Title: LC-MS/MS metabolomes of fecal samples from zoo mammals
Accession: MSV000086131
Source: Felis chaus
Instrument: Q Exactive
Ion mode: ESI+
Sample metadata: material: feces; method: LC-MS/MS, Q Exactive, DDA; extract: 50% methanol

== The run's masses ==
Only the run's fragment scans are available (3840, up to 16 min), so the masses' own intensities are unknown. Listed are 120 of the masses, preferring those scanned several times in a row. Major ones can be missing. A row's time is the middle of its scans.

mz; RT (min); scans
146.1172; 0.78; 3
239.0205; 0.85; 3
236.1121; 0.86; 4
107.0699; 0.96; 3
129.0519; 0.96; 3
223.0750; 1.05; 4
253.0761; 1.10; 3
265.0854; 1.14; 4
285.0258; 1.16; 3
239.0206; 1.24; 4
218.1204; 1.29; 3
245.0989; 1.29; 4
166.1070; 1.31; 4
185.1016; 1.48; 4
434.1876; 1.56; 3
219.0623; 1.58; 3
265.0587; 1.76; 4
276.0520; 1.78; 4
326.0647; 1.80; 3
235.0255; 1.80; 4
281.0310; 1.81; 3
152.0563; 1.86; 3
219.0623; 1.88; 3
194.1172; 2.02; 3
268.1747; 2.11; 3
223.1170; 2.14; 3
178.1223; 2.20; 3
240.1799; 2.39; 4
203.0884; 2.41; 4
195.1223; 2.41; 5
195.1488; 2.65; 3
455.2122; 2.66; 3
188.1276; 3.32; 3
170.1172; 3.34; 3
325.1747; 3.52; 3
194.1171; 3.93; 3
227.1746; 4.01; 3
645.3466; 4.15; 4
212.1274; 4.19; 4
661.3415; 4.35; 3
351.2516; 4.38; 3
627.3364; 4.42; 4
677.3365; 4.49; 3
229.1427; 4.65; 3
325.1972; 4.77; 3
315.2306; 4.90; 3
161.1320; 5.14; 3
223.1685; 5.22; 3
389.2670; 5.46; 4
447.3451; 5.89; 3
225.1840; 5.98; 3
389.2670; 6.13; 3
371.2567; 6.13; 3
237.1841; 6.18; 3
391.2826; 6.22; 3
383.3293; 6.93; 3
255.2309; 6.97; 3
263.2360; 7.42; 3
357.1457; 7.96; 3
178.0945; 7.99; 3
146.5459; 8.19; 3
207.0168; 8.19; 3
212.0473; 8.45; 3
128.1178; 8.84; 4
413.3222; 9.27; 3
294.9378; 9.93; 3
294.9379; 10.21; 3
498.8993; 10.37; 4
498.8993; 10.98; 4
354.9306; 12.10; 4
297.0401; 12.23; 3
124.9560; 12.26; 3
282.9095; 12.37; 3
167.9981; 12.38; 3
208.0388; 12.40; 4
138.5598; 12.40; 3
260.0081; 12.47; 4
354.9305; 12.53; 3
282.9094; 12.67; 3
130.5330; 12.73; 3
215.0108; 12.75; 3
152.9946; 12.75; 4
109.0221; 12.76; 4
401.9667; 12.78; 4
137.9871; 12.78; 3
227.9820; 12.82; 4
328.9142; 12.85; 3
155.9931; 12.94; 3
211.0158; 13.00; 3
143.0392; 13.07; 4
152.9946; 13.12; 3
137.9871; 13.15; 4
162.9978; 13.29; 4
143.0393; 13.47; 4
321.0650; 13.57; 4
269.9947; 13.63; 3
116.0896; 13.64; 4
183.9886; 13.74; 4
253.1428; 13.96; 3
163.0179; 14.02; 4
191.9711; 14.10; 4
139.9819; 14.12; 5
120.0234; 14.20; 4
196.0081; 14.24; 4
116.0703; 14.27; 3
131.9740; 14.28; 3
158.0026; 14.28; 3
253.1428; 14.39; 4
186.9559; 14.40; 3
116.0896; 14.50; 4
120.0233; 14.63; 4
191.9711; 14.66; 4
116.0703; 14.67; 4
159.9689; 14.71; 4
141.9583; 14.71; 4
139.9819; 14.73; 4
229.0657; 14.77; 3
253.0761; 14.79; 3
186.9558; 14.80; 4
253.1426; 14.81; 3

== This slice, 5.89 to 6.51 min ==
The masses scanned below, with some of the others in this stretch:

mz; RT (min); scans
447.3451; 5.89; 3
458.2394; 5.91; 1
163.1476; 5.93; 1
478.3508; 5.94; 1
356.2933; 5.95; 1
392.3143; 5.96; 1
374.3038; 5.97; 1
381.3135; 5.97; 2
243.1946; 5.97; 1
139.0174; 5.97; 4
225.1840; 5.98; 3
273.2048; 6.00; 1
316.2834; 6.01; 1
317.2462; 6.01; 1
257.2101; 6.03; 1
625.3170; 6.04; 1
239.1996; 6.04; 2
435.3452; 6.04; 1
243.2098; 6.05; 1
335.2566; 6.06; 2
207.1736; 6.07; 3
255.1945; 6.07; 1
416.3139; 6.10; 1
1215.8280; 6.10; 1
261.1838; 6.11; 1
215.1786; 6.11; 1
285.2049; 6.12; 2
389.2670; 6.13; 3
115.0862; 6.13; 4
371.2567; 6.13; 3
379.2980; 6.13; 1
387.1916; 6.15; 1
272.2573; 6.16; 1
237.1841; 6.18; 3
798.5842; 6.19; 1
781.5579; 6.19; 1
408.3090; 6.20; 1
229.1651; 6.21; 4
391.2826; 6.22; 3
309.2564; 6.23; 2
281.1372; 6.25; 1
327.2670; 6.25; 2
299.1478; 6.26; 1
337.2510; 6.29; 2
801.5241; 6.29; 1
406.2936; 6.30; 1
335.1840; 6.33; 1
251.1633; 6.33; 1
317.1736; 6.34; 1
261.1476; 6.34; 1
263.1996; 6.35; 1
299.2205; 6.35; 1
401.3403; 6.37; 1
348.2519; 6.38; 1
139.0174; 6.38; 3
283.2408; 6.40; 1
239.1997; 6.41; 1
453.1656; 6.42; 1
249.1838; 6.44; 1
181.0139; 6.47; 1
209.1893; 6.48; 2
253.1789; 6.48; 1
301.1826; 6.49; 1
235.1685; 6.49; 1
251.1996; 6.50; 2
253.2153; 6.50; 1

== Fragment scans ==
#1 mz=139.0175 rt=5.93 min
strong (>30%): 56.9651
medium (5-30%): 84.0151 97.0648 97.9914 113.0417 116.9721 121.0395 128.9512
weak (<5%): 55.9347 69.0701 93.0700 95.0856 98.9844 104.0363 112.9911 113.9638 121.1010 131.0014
Likely calcium adduct ion: CaC4H7N2O+. (p = 0.92)

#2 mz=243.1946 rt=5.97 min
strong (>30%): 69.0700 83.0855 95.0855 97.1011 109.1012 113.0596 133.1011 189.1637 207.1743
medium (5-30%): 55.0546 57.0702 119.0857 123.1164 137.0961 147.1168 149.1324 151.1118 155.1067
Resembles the [M+H]+ spectrum of 16-hydroxypalmitic acid (O=C(O)CCCCCCCCCCCCCCCO, m/z 273.2424); the precursor differs by -C2H6. That gives C14H26O3 ([M+H]+). The scaffold is a hypothesis.
Peak assignments:
55.0546 = C4H7+
57.0702 = C4H9+
69.0700 = C5H9+
83.0855 = C6H11+
95.0855 = C7H11+
97.1011 = C7H13+
109.1012 = C8H13+
113.0596 = C6H9O2+
119.0857 = C9H11+
123.1164 = C9H15+
133.1011 = C10H13+
147.1168 = C11H15+
149.1324 = C11H17+
155.1067 = C9H15O2+ (C5H12O lost)
189.1637 = C14H21+ (3 H2O lost)
207.1743 = C14H23O+ (2 H2O lost)

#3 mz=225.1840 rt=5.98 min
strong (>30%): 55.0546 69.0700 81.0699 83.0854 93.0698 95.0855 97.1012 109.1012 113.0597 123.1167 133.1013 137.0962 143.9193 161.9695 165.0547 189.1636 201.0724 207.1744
Comes out with scan 2, and together they fit one molecule, C14H26O3, as [M+H]+ there and [M+H-H2O]+ here. That would make the ion C14H25O2+.
Peak assignments:
55.0546 = C4H7+
69.0700 = C5H9+
81.0699 = C6H9+
83.0854 = C6H11+
93.0698 = C7H9+
95.0855 = C7H11+
97.1012 = C7H13+
109.1012 = C8H13+
113.0597 = C6H9O2+
123.1167 = C9H15+
137.0962 = C9H13O+ (C5H12O lost)
189.1636 = C14H21+ (2 H2O lost)
207.1744 = C14H23O+ (H2O lost)

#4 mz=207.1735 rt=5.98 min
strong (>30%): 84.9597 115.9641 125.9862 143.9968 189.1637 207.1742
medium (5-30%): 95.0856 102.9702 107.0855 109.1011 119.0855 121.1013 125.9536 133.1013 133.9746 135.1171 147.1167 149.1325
Ion formula C14H23O+; adduct and structure open. Much of the strong signal is not assigned to this ion.

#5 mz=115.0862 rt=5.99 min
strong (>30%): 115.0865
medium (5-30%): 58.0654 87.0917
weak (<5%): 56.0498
C5H11N2O+; most likely C5H10N2O as [M+H]+. No structure assigned. (p = 0.90).
Peak assignments:
56.0498 = C3H6N+ (C2H5NO lost)
58.0654 = C3H8N+ (C2H3NO lost)
87.0917 = C4H11N2+ (CO lost)
115.0865 = C5H11N2O+ (precursor)
Candidates for C5H10N2O [M+H]+, with the chance of each:
1,3-Dimethyl-2-imidazolidinone, CN1CCN(C)C1=O (0.34)
1-methylpiperazin-2-one, CN1CCNCC1=O (0.07)
none of these (0.59)

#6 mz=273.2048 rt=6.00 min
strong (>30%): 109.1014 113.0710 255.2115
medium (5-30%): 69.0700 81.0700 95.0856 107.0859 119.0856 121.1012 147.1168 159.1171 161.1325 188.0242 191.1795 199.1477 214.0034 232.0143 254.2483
Best ion formula, uncertain: C15H29O4+. Another ion of the same compound would help confirm this.

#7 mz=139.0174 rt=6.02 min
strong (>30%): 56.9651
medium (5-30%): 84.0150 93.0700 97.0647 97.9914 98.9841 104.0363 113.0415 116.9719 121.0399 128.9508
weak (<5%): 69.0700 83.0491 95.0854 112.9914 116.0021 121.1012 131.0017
Likely calcium adduct ion: CaC4H7N2O+. (p = 0.92)

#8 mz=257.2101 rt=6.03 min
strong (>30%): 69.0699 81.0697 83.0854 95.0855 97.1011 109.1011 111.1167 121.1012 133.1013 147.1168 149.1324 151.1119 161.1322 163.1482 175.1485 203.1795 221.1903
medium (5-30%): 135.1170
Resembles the [M+H]+ spectrum of 10-Hydroxydecanoic acid (O=C(O)CCCCCCCCCO, m/z 189.1485); the precursor differs by +C5H8. Formula C15H28O3, [M+H]+. The formula is firmer than the structure.
Peak assignments:
69.0699 = C5H9+
81.0697 = C6H9+
83.0854 = C6H11+
95.0855 = C7H11+
109.1011 = C8H13+
111.1167 = C8H15+
135.1170 = C10H15+
161.1322 = C12H17+
163.1482 = C12H19+
175.1485 = C13H19+
203.1795 = C15H23+ (3 H2O lost)
221.1903 = C15H25O+ (2 H2O lost)

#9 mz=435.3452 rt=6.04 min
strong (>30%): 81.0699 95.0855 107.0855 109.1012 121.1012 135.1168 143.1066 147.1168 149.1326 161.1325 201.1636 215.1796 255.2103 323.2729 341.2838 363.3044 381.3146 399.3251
Likely Latimerol, CC(CCCC(CO)CO)C1CCC2C3C(O)CC4CC(O)CCC4(C)C3CC(O)C12C or a close isomer (C27H48O5, [M+H-H2O]+). (p = 0.79). Likely class: Steroids and steroid derivatives.
Peak assignments:
81.0699 = C6H9+
95.0855 = C7H11+
107.0855 = C8H11+
109.1012 = C8H13+
121.1012 = C9H13+
135.1168 = C10H15+
143.1066 = C8H15O2+
147.1168 = C11H15+
149.1326 = C11H17+
161.1325 = C12H17+
201.1636 = C15H21+
215.1796 = C16H23+
323.2729 = C24H35+
341.2838 = C24H37O+
363.3044 = C27H39+
381.3146 = C27H41O+ (3 H2O lost)
399.3251 = C27H43O2+ (2 H2O lost)

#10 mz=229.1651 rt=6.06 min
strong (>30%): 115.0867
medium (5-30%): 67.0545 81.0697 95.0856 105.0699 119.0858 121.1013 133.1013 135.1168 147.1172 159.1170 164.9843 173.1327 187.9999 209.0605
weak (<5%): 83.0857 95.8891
Ion formula C10H21N4O2+; adduct and structure open. A better scan would help confirm this. (p = 0.97).
Peak assignments:
67.0545 = C5H7+
81.0697 = C6H9+
83.0857 = C6H11+
95.0856 = C7H11+
105.0699 = C8H9+
115.0867 = C5H11N2O+

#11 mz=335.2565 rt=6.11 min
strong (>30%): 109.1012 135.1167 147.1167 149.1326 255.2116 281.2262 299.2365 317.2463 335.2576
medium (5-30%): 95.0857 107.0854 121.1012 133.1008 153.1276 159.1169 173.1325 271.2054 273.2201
Tentatively 11-Keto-pregnanediol, CC(O)C1CCC2C3CCC4CC(O)CCC4(C)C3C(=O)CC12C or a related isomer (C21H34O3, [M+H]+). (p = 0.64). Likely class: Steroids and steroid derivatives.
Peak assignments:
95.0857 = C7H11+
107.0854 = C8H11+
109.1012 = C8H13+
121.1012 = C9H13+
133.1008 = C10H13+
135.1167 = C10H15+
147.1167 = C11H15+
149.1326 = C11H17+
153.1276 = C10H17O+
159.1169 = C12H15+
173.1325 = C13H17+
255.2116 = C19H27+
271.2054 = C19H27O+
281.2262 = C21H29+ (3 H2O lost)
299.2365 = C21H31O+ (2 H2O lost)
335.2576 = C21H35O3+ (precursor)
Candidates for C21H34O3 [M+H]+, with the chance of each:
11-Keto-pregnanediol, CC(O)C1CCC2C3CCC4CC(O)CCC4(C)C3C(=O)CC12C (0.11)
none of these (0.89)

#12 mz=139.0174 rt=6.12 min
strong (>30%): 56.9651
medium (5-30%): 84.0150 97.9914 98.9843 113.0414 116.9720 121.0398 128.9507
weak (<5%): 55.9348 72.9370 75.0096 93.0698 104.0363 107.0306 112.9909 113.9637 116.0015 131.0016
Likely calcium adduct ion: CaC4H7N2O+. (p = 0.92)

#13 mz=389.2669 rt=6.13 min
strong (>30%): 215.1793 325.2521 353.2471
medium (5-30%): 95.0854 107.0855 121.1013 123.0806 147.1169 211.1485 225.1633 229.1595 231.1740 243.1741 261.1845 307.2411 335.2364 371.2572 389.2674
Tentatively 3,12-Diketocholanic acid, CC(CCC(=O)O)C1CCC2C3CCC4CC(=O)CCC4(C)C3CC(=O)C12C or a related isomer (C24H36O4, [M+H]+). (p = 0.51). Likely class: Steroids and steroid derivatives.
Peak assignments:
95.0854 = C7H11+
107.0855 = C8H11+
121.1013 = C9H13+
123.0806 = C8H11O+
147.1169 = C11H15+
211.1485 = C16H19+
215.1793 = C16H23+
225.1633 = C17H21+
229.1595 = C16H21O+
231.1740 = C16H23O+
243.1741 = C17H23O+
261.1845 = C17H25O2+
307.2411 = C23H31+
325.2521 = C23H33O+ (CH2O2 + H2O lost)
335.2364 = C24H31O+ (3 H2O lost)
353.2471 = C24H33O2+ (2 H2O lost)
371.2572 = C24H35O3+ (H2O lost)
389.2674 = C24H37O4+ (precursor)
Candidates for C24H36O4 [M+H]+, with the chance of each:
3,12-Diketocholanic acid, CC(CCC(=O)O)C1CCC2C3CCC4CC(=O)CCC4(C)C3CC(=O)C12C (0.40)
7,12-Dioxo-5beta-cholan-24-oic acid, CC(CCC(=O)O)C1CCC2C3C(=O)CC4CCCCC4(C)C3CC(=O)C12C (0.04)
none of these (0.56)

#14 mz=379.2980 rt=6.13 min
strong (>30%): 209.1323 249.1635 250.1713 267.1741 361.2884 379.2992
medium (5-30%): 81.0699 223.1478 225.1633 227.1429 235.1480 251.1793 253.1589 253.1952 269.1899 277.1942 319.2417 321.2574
Ion formula C27H39O+; adduct and structure open. (p = 0.98). Likely class: Steroids and steroid derivatives.
Peak assignments:
81.0699 = C6H9+
209.1323 = C16H17+
223.1478 = C17H19+
225.1633 = C17H21+
227.1429 = C16H19O+
235.1480 = C18H19+
249.1635 = C19H21+
250.1713 = C19H22+•
251.1793 = C19H23+
253.1589 = C18H21O+
253.1952 = C19H25+
267.1741 = C19H23O+
269.1899 = C19H25O+
277.1942 = C21H25+
319.2417 = C24H31+ (C3H8O lost)
321.2574 = C24H33+ (C3H6O lost)
361.2884 = C27H37+ (H2O lost)
379.2992 = C27H39O+ (precursor)

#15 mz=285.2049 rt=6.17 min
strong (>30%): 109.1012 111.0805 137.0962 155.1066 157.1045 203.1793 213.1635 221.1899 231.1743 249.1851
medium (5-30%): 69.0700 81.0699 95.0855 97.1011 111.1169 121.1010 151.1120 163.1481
Ion formula C16H29O4+; adduct and structure open. (p = 0.97).
Peak assignments:
69.0700 = C5H9+
81.0699 = C6H9+
95.0855 = C7H11+
97.1011 = C7H13+
109.1012 = C8H13+
111.0805 = C7H11O+
111.1169 = C8H15+
121.1010 = C9H13+
137.0962 = C9H13O+
151.1120 = C10H15O+
155.1066 = C9H15O2+
163.1481 = C12H19+
203.1793 = C15H23+
213.1635 = C16H21+
221.1899 = C15H25O+ (CH2O2 + H2O lost)
231.1743 = C16H23O+ (3 H2O lost)
249.1851 = C16H25O2+ (2 H2O lost)

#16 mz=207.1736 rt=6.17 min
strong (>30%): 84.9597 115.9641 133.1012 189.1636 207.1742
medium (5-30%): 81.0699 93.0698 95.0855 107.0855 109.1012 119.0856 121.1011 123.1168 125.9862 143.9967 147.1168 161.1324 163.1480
C14H23O+; most likely C14H22O as [M+H]+. No structure assigned. (p = 0.74).
Peak assignments:
81.0699 = C6H9+
93.0698 = C7H9+
95.0855 = C7H11+
107.0855 = C8H11+
109.1012 = C8H13+ (C6H10O lost)
119.0856 = C9H11+ (C5H12O lost)
121.1011 = C9H13+ (C5H10O lost)
123.1168 = C9H15+ (C5H8O lost)
133.1012 = C10H13+ (C4H10O lost)
147.1168 = C11H15+ (C3H8O lost)
161.1324 = C12H17+ (C2H6O lost)
163.1480 = C12H19+ (C2H4O lost)
189.1636 = C14H21+ (H2O lost)
207.1742 = C14H23O+ (precursor)

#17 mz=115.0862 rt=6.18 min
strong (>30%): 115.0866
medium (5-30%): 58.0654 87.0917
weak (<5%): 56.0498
C5H11N2O+; most likely C5H10N2O as [M+H]+. No structure assigned. (p = 0.90).
Peak assignments:
56.0498 = C3H6N+ (C2H5NO lost)
58.0654 = C3H8N+ (C2H3NO lost)
87.0917 = C4H11N2+ (CO lost)
115.0866 = C5H11N2O+ (precursor)
Candidates for C5H10N2O [M+H]+, with the chance of each:
1,3-Dimethyl-2-imidazolidinone, CN1CCN(C)C1=O (0.34)
1-methylpiperazin-2-one, CN1CCNCC1=O (0.07)
none of these (0.59)

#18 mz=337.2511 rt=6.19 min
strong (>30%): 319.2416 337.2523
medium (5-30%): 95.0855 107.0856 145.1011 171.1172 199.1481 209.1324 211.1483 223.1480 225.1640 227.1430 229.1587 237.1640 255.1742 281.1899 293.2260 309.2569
Best ion formula, uncertain: C24H33O+. A better scan would help confirm this. (p = 0.85).
Peak assignments:
95.0855 = C7H11+
107.0856 = C8H11+
145.1011 = C11H13+
171.1172 = C13H15+
199.1481 = C15H19+
209.1324 = C16H17+
211.1483 = C16H19+
223.1480 = C17H19+
225.1640 = C17H21+
227.1430 = C16H19O+
229.1587 = C16H21O+
237.1640 = C18H21+
255.1742 = C18H23O+ (C6H10 lost)
281.1899 = C20H25O+ (C4H8 lost)
293.2260 = C22H29+ (C2H4O lost)
309.2569 = C23H33+ (CO lost)
319.2416 = C24H31+ (H2O lost)
337.2523 = C24H33O+ (precursor)

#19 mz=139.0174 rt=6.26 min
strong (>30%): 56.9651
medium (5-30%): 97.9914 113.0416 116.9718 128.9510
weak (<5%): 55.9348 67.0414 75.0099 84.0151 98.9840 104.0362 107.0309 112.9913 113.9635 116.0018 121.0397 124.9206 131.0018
Likely calcium adduct ion: CaC4H7N2O+. (p = 0.92)

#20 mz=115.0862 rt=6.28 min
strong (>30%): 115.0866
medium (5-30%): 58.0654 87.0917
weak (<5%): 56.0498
C5H11N2O+; most likely C5H10N2O as [M+H]+. No structure assigned. (p = 0.90).
Peak assignments:
56.0498 = C3H6N+ (C2H5NO lost)
58.0654 = C3H8N+ (C2H3NO lost)
87.0917 = C4H11N2+ (CO lost)
115.0866 = C5H11N2O+ (precursor)
Candidates for C5H10N2O [M+H]+, with the chance of each:
1,3-Dimethyl-2-imidazolidinone, CN1CCN(C)C1=O (0.34)
1-methylpiperazin-2-one, CN1CCNCC1=O (0.07)
none of these (0.59)

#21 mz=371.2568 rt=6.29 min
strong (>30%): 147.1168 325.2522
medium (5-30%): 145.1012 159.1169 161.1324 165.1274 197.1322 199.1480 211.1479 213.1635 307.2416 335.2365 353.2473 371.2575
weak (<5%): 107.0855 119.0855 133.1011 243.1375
Elutes with scan 13, and together they fit one molecule, C24H36O4, as [M+H]+ there and [M+H-H2O]+ here. So this ion is probably C24H35O3+.
Peak assignments:
133.1011 = C10H13+
145.1012 = C11H13+
147.1168 = C11H15+
159.1169 = C12H15+
161.1324 = C12H17+
165.1274 = C11H17O+
197.1322 = C15H17+
199.1480 = C15H19+
211.1479 = C16H19+
213.1635 = C16H21+
243.1375 = C16H19O2+
307.2416 = C23H31+ (CH2O2 + H2O lost)
325.2522 = C23H33O+ (CH2O2 lost)
335.2365 = C24H31O+ (2 H2O lost)
353.2473 = C24H33O2+ (H2O lost)
371.2575 = C24H35O3+ (precursor)

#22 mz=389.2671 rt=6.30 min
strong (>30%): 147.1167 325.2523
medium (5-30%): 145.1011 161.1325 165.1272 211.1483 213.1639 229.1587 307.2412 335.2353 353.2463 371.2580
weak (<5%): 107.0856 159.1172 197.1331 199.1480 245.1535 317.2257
[M+H]+ of C24H36O4; best candidate, uncertain: 3,12-Diketocholanic acid, CC(CCC(=O)O)C1CCC2C3CCC4CC(=O)CCC4(C)C3CC(=O)C12C. (p = 0.66). Likely class: Steroids and steroid derivatives.
Peak assignments:
145.1011 = C11H13+
147.1167 = C11H15+
161.1325 = C12H17+
165.1272 = C11H17O+
197.1331 = C15H17+
199.1480 = C15H19+
211.1483 = C16H19+
213.1639 = C16H21+
229.1587 = C16H21O+
307.2412 = C23H31+
317.2257 = C24H29+
325.2523 = C23H33O+ (CH2O2 + H2O lost)
353.2463 = C24H33O2+ (2 H2O lost)
371.2580 = C24H35O3+ (H2O lost)
Candidates for C24H36O4 [M+H]+, with the chance of each:
3,12-Diketocholanic acid, CC(CCC(=O)O)C1CCC2C3CCC4CC(=O)CCC4(C)C3CC(=O)C12C (0.66)
7,12-Dioxo-5beta-cholan-24-oic acid, CC(CCC(=O)O)C1CCC2C3C(=O)CC4CCCCC4(C)C3CC(=O)C12C (0.03)
none of these (0.31)

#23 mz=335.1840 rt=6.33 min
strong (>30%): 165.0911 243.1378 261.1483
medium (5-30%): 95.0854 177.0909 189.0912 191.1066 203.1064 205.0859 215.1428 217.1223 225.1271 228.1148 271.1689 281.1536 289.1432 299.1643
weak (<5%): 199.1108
Ion formula C19H27O5+; adduct and structure open. (p = 0.99). Likely class: Benzopyrans.
Peak assignments:
95.0854 = C7H11+
165.0911 = C10H13O2+
177.0909 = C11H13O2+
189.0912 = C12H13O2+
191.1066 = C12H15O2+
199.1108 = C14H15O+
203.1064 = C13H15O2+
205.0859 = C12H13O3+
215.1428 = C15H19O+
217.1223 = C14H17O2+
225.1271 = C16H17O+
243.1378 = C16H19O2+ (C3H8O3 lost)
261.1483 = C16H21O3+ (C3H6O2 lost)
271.1689 = C18H23O2+ (CH2O2 + H2O lost)
281.1536 = C19H21O2+ (3 H2O lost)
289.1432 = C17H21O4+ (C2H6O lost)
299.1643 = C19H23O3+ (2 H2O lost)

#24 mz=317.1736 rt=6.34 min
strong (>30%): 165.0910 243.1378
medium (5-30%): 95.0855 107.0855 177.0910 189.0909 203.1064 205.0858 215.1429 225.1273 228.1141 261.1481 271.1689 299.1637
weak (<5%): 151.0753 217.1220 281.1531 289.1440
Ion formula C19H25O4+; adduct and structure open. (p = 1.00). Likely class: Benzopyrans.
Peak assignments:
95.0855 = C7H11+
107.0855 = C8H11+
165.0910 = C10H13O2+
177.0910 = C11H13O2+
189.0909 = C12H13O2+
203.1064 = C13H15O2+
205.0858 = C12H13O3+
215.1429 = C15H19O+
217.1220 = C14H17O2+
225.1273 = C16H17O+ (C3H8O3 lost)
243.1378 = C16H19O2+ (C3H6O2 lost)
261.1481 = C16H21O3+ (C3H4O lost)
271.1689 = C18H23O2+ (CH2O2 lost)
299.1637 = C19H23O3+ (H2O lost)
Candidates for C19H24O4 [M+H]+, with the chance of each:
CC(=CC=CC1(C)CCc2c(C)c(O)c(C)c(C)c2O1)C(=O)O (in silico) (0.14)
none of these (0.86)

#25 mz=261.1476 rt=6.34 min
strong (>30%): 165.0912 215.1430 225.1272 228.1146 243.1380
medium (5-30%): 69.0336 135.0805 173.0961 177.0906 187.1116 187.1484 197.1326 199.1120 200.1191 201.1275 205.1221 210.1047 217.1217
Ion formula C16H21O3+; adduct and structure open. (p = 1.00).
Peak assignments:
69.0336 = C4H5O+
135.0805 = C9H11O+
165.0912 = C10H13O2+ (C6H8O lost)
173.0961 = C12H13O+ (C4H8O2 lost)
177.0906 = C11H13O2+ (C5H8O lost)
187.1116 = C13H15O+ (C3H6O2 lost)
187.1484 = C14H19+ (C2H2O3 lost)
197.1326 = C15H17+ (CH2O2 + H2O lost)
199.1120 = C14H15O+ (C2H6O2 lost)
201.1275 = C14H17O+ (C2H4O2 lost)
205.1221 = C13H17O2+ (C3H4O lost)
215.1430 = C15H19O+ (CH2O2 lost)
217.1217 = C14H17O2+ (C2H4O lost)
225.1272 = C16H17O+ (2 H2O lost)
228.1146 = C15H16O2+•
243.1380 = C16H19O2+ (H2O lost)

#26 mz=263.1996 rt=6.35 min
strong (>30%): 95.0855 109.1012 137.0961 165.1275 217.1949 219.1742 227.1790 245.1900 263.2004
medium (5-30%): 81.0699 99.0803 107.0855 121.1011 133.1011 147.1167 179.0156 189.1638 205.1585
Ion formula C17H27O2+; adduct and structure open. Possibly formed in the source. (p = 0.99).
Peak assignments:
81.0699 = C6H9+
95.0855 = C7H11+
99.0803 = C6H11O+
107.0855 = C8H11+
109.1012 = C8H13+
121.1011 = C9H13+
133.1011 = C10H13+
137.0961 = C9H13O+
147.1167 = C11H15+
165.1275 = C11H17O+ (C6H10O lost)
189.1638 = C14H21+ (C3H6O2 lost)
205.1585 = C14H21O+ (C3H6O lost)
217.1949 = C16H25+ (CH2O2 lost)
219.1742 = C15H23O+ (C2H4O lost)
227.1790 = C17H23+ (2 H2O lost)
245.1900 = C17H25O+ (H2O lost)
263.2004 = C17H27O2+ (precursor)

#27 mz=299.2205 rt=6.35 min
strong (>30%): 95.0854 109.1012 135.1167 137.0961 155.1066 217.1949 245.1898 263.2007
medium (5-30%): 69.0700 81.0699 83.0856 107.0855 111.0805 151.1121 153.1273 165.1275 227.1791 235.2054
Ion formula C17H31O4+; adduct and structure open. (p = 1.00).
Peak assignments:
69.0700 = C5H9+
81.0699 = C6H9+
83.0856 = C6H11+
95.0854 = C7H11+
107.0855 = C8H11+
109.1012 = C8H13+
111.0805 = C7H11O+
135.1167 = C10H15+
137.0961 = C9H13O+
151.1121 = C10H15O+
153.1273 = C10H17O+
155.1066 = C9H15O2+
165.1275 = C11H17O+
217.1949 = C16H25+
227.1791 = C17H23+
235.2054 = C16H27O+ (CH2O2 + H2O lost)
245.1898 = C17H25O+ (3 H2O lost)
263.2007 = C17H27O2+ (2 H2O lost)

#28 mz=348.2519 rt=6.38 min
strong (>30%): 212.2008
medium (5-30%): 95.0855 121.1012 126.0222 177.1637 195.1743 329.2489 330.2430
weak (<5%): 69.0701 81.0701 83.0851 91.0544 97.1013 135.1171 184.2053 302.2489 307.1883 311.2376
Ion formula C21H34NO3+; adduct and structure open. (p = 0.99).
Peak assignments:
95.0855 = C7H11+
121.1012 = C9H13+
177.1637 = C13H21+
195.1743 = C13H23O+
212.2008 = C13H26NO+
330.2430 = C21H32NO2+ (H2O lost)

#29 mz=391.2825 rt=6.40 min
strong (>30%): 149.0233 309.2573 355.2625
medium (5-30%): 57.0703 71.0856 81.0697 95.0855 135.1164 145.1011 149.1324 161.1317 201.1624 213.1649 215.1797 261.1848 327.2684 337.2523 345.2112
C24H38O4, [M+H]+: 12-Ketolithocholic acid or an isomer (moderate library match). CC(CCC(=O)O)C1CCC2C3CCC4CC(O)CCC4(C)C3CC(=O)C12C. Belongs to Lipids and lipid-like molecules / Steroids and steroid derivatives.
Peak assignments:
81.0697 = C6H9+
95.0855 = C7H11+
145.1011 = C11H13+
149.0233 = C8H5O3+
149.1324 = C11H17+
161.1317 = C12H17+
215.1797 = C16H23+
261.1848 = C17H25O2+
309.2573 = C23H33+
327.2684 = C23H35O+ (CH2O2 + H2O lost)
337.2523 = C24H33O+ (3 H2O lost)
355.2625 = C24H35O2+ (2 H2O lost)

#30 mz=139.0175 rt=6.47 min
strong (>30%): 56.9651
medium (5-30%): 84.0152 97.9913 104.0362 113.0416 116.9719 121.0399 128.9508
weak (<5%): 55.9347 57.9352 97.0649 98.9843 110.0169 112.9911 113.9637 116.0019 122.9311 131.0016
Likely calcium adduct ion: CaC4H7N2O+. (p = 0.92)

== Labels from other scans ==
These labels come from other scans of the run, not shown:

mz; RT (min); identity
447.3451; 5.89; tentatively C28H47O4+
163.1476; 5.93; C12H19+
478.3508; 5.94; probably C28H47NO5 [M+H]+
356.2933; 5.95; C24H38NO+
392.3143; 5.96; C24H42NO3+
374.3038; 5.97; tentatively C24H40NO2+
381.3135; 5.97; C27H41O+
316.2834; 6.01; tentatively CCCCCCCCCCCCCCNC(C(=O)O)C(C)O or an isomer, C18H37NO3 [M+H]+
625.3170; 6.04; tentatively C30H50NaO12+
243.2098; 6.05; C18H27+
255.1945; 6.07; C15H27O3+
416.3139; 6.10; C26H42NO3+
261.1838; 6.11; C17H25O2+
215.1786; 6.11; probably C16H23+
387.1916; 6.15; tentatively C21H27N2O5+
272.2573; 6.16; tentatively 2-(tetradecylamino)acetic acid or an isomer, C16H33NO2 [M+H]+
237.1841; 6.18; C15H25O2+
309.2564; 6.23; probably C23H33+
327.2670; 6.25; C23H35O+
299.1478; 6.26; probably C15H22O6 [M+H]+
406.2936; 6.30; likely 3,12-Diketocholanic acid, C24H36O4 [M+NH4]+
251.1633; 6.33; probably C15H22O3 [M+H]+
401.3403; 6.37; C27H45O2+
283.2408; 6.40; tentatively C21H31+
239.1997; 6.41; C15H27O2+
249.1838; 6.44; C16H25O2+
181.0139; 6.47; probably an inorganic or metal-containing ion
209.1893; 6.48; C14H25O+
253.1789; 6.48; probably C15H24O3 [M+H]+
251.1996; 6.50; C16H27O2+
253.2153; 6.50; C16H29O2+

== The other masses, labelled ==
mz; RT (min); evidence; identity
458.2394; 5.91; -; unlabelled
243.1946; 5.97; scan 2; probably C14H26O3 [M+H]+
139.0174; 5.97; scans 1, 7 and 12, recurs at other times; probably a calcium adduct ion (perhaps background, or a peak's tail)
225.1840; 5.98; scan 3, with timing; probably [M+H-H2O]+ of the molecule that gives 243.1946 (C14H26O3)
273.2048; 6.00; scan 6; tentatively C15H29O4+
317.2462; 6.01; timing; probably [M+H-H2O]+ of the molecule that gives 335.2566 (tentatively 11-Keto-pregnanediol or an isomer)
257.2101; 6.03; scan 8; probably C15H28O3 [M+H]+
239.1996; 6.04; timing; probably [M+H-H2O]+ of the molecule that gives 257.2101 (C15H28O3)
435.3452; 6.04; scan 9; likely Latimerol or an isomer, C27H48O5 [M+H-H2O]+
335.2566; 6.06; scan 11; tentatively 11-Keto-pregnanediol or an isomer, C21H34O3 [M+H]+
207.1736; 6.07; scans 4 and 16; probably C14H22O [M+H]+
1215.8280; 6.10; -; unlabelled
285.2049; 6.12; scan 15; C16H29O4+
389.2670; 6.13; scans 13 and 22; tentatively 3,12-Diketocholanic acid or an isomer, C24H36O4 [M+H]+
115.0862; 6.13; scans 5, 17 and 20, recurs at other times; probably C5H10N2O [M+H]+ (perhaps background, or a peak's tail)
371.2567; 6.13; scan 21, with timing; probably [M+H-H2O]+ of the molecule that gives 389.2670 (tentatively 3,12-Diketocholanic acid or an isomer)
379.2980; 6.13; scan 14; C27H39O+
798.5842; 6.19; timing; probably [2M+NH4]+ of the molecule that gives 391.2826 (tentatively 12-Ketolithocholic acid or an isomer)
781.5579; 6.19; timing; probably [2M+H]+ of the molecule that gives 391.2826 (tentatively 12-Ketolithocholic acid or an isomer)
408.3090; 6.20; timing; probably [M+NH4]+ of the molecule that gives 391.2826 (tentatively 12-Ketolithocholic acid or an isomer)
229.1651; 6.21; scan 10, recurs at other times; probably C10H21N4O2+ (perhaps background, or a peak's tail)
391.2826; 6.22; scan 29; tentatively 12-Ketolithocholic acid or an isomer, C24H38O4 [M+H]+
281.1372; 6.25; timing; probably [M+H-H2O]+ of the molecule that gives 299.1478 (C15H22O6)
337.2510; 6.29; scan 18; tentatively C24H33O+
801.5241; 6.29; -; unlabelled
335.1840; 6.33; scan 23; C19H27O5+
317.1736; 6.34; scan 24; C19H25O4+
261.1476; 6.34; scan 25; C16H21O3+
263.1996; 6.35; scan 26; C17H27O2+
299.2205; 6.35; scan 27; C17H31O4+
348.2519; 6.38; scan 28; C21H34NO3+
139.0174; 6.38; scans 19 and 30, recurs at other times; probably a calcium adduct ion (perhaps background, or a peak's tail)
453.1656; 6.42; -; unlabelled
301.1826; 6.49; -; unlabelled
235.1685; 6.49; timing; probably [M+H-H2O]+ of the molecule that gives 253.1789 (C15H24O3)

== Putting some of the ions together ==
- At 5.97 min, 2 masses probably come from one molecule, C14H26O3: 243.1946 [M+H]+ and 225.1840 [M+H-H2O]+.
- At 6.03 min, 2 masses probably come from one molecule, C15H28O3: 257.2101 [M+H]+ and 239.1996 [M+H-H2O]+.
- At 6.06 min, 2 masses probably come from one molecule, tentatively 11-Keto-pregnanediol or an isomer (C21H34O3): 335.2566 [M+H]+ and 317.2462 [M+H-H2O]+.
- At 6.13 min, 2 masses probably come from one molecule, tentatively 3,12-Diketocholanic acid or an isomer (C24H36O4): 389.2670 [M+H]+ and 371.2567 [M+H-H2O]+.
- At 6.22 min, 4 masses probably come from one molecule, tentatively 12-Ketolithocholic acid or an isomer (C24H38O4): 391.2826 [M+H]+, 408.3090 [M+NH4]+, 781.5579 [2M+H]+ and 798.5842 [2M+NH4]+.
- At 6.26 min, 2 masses probably come from one molecule, C15H22O6: 299.1478 [M+H]+ and 281.1372 [M+H-H2O]+.
- At 6.48 min, 2 masses probably come from one molecule, C15H24O3: 253.1789 [M+H]+ and 235.1685 [M+H-H2O]+.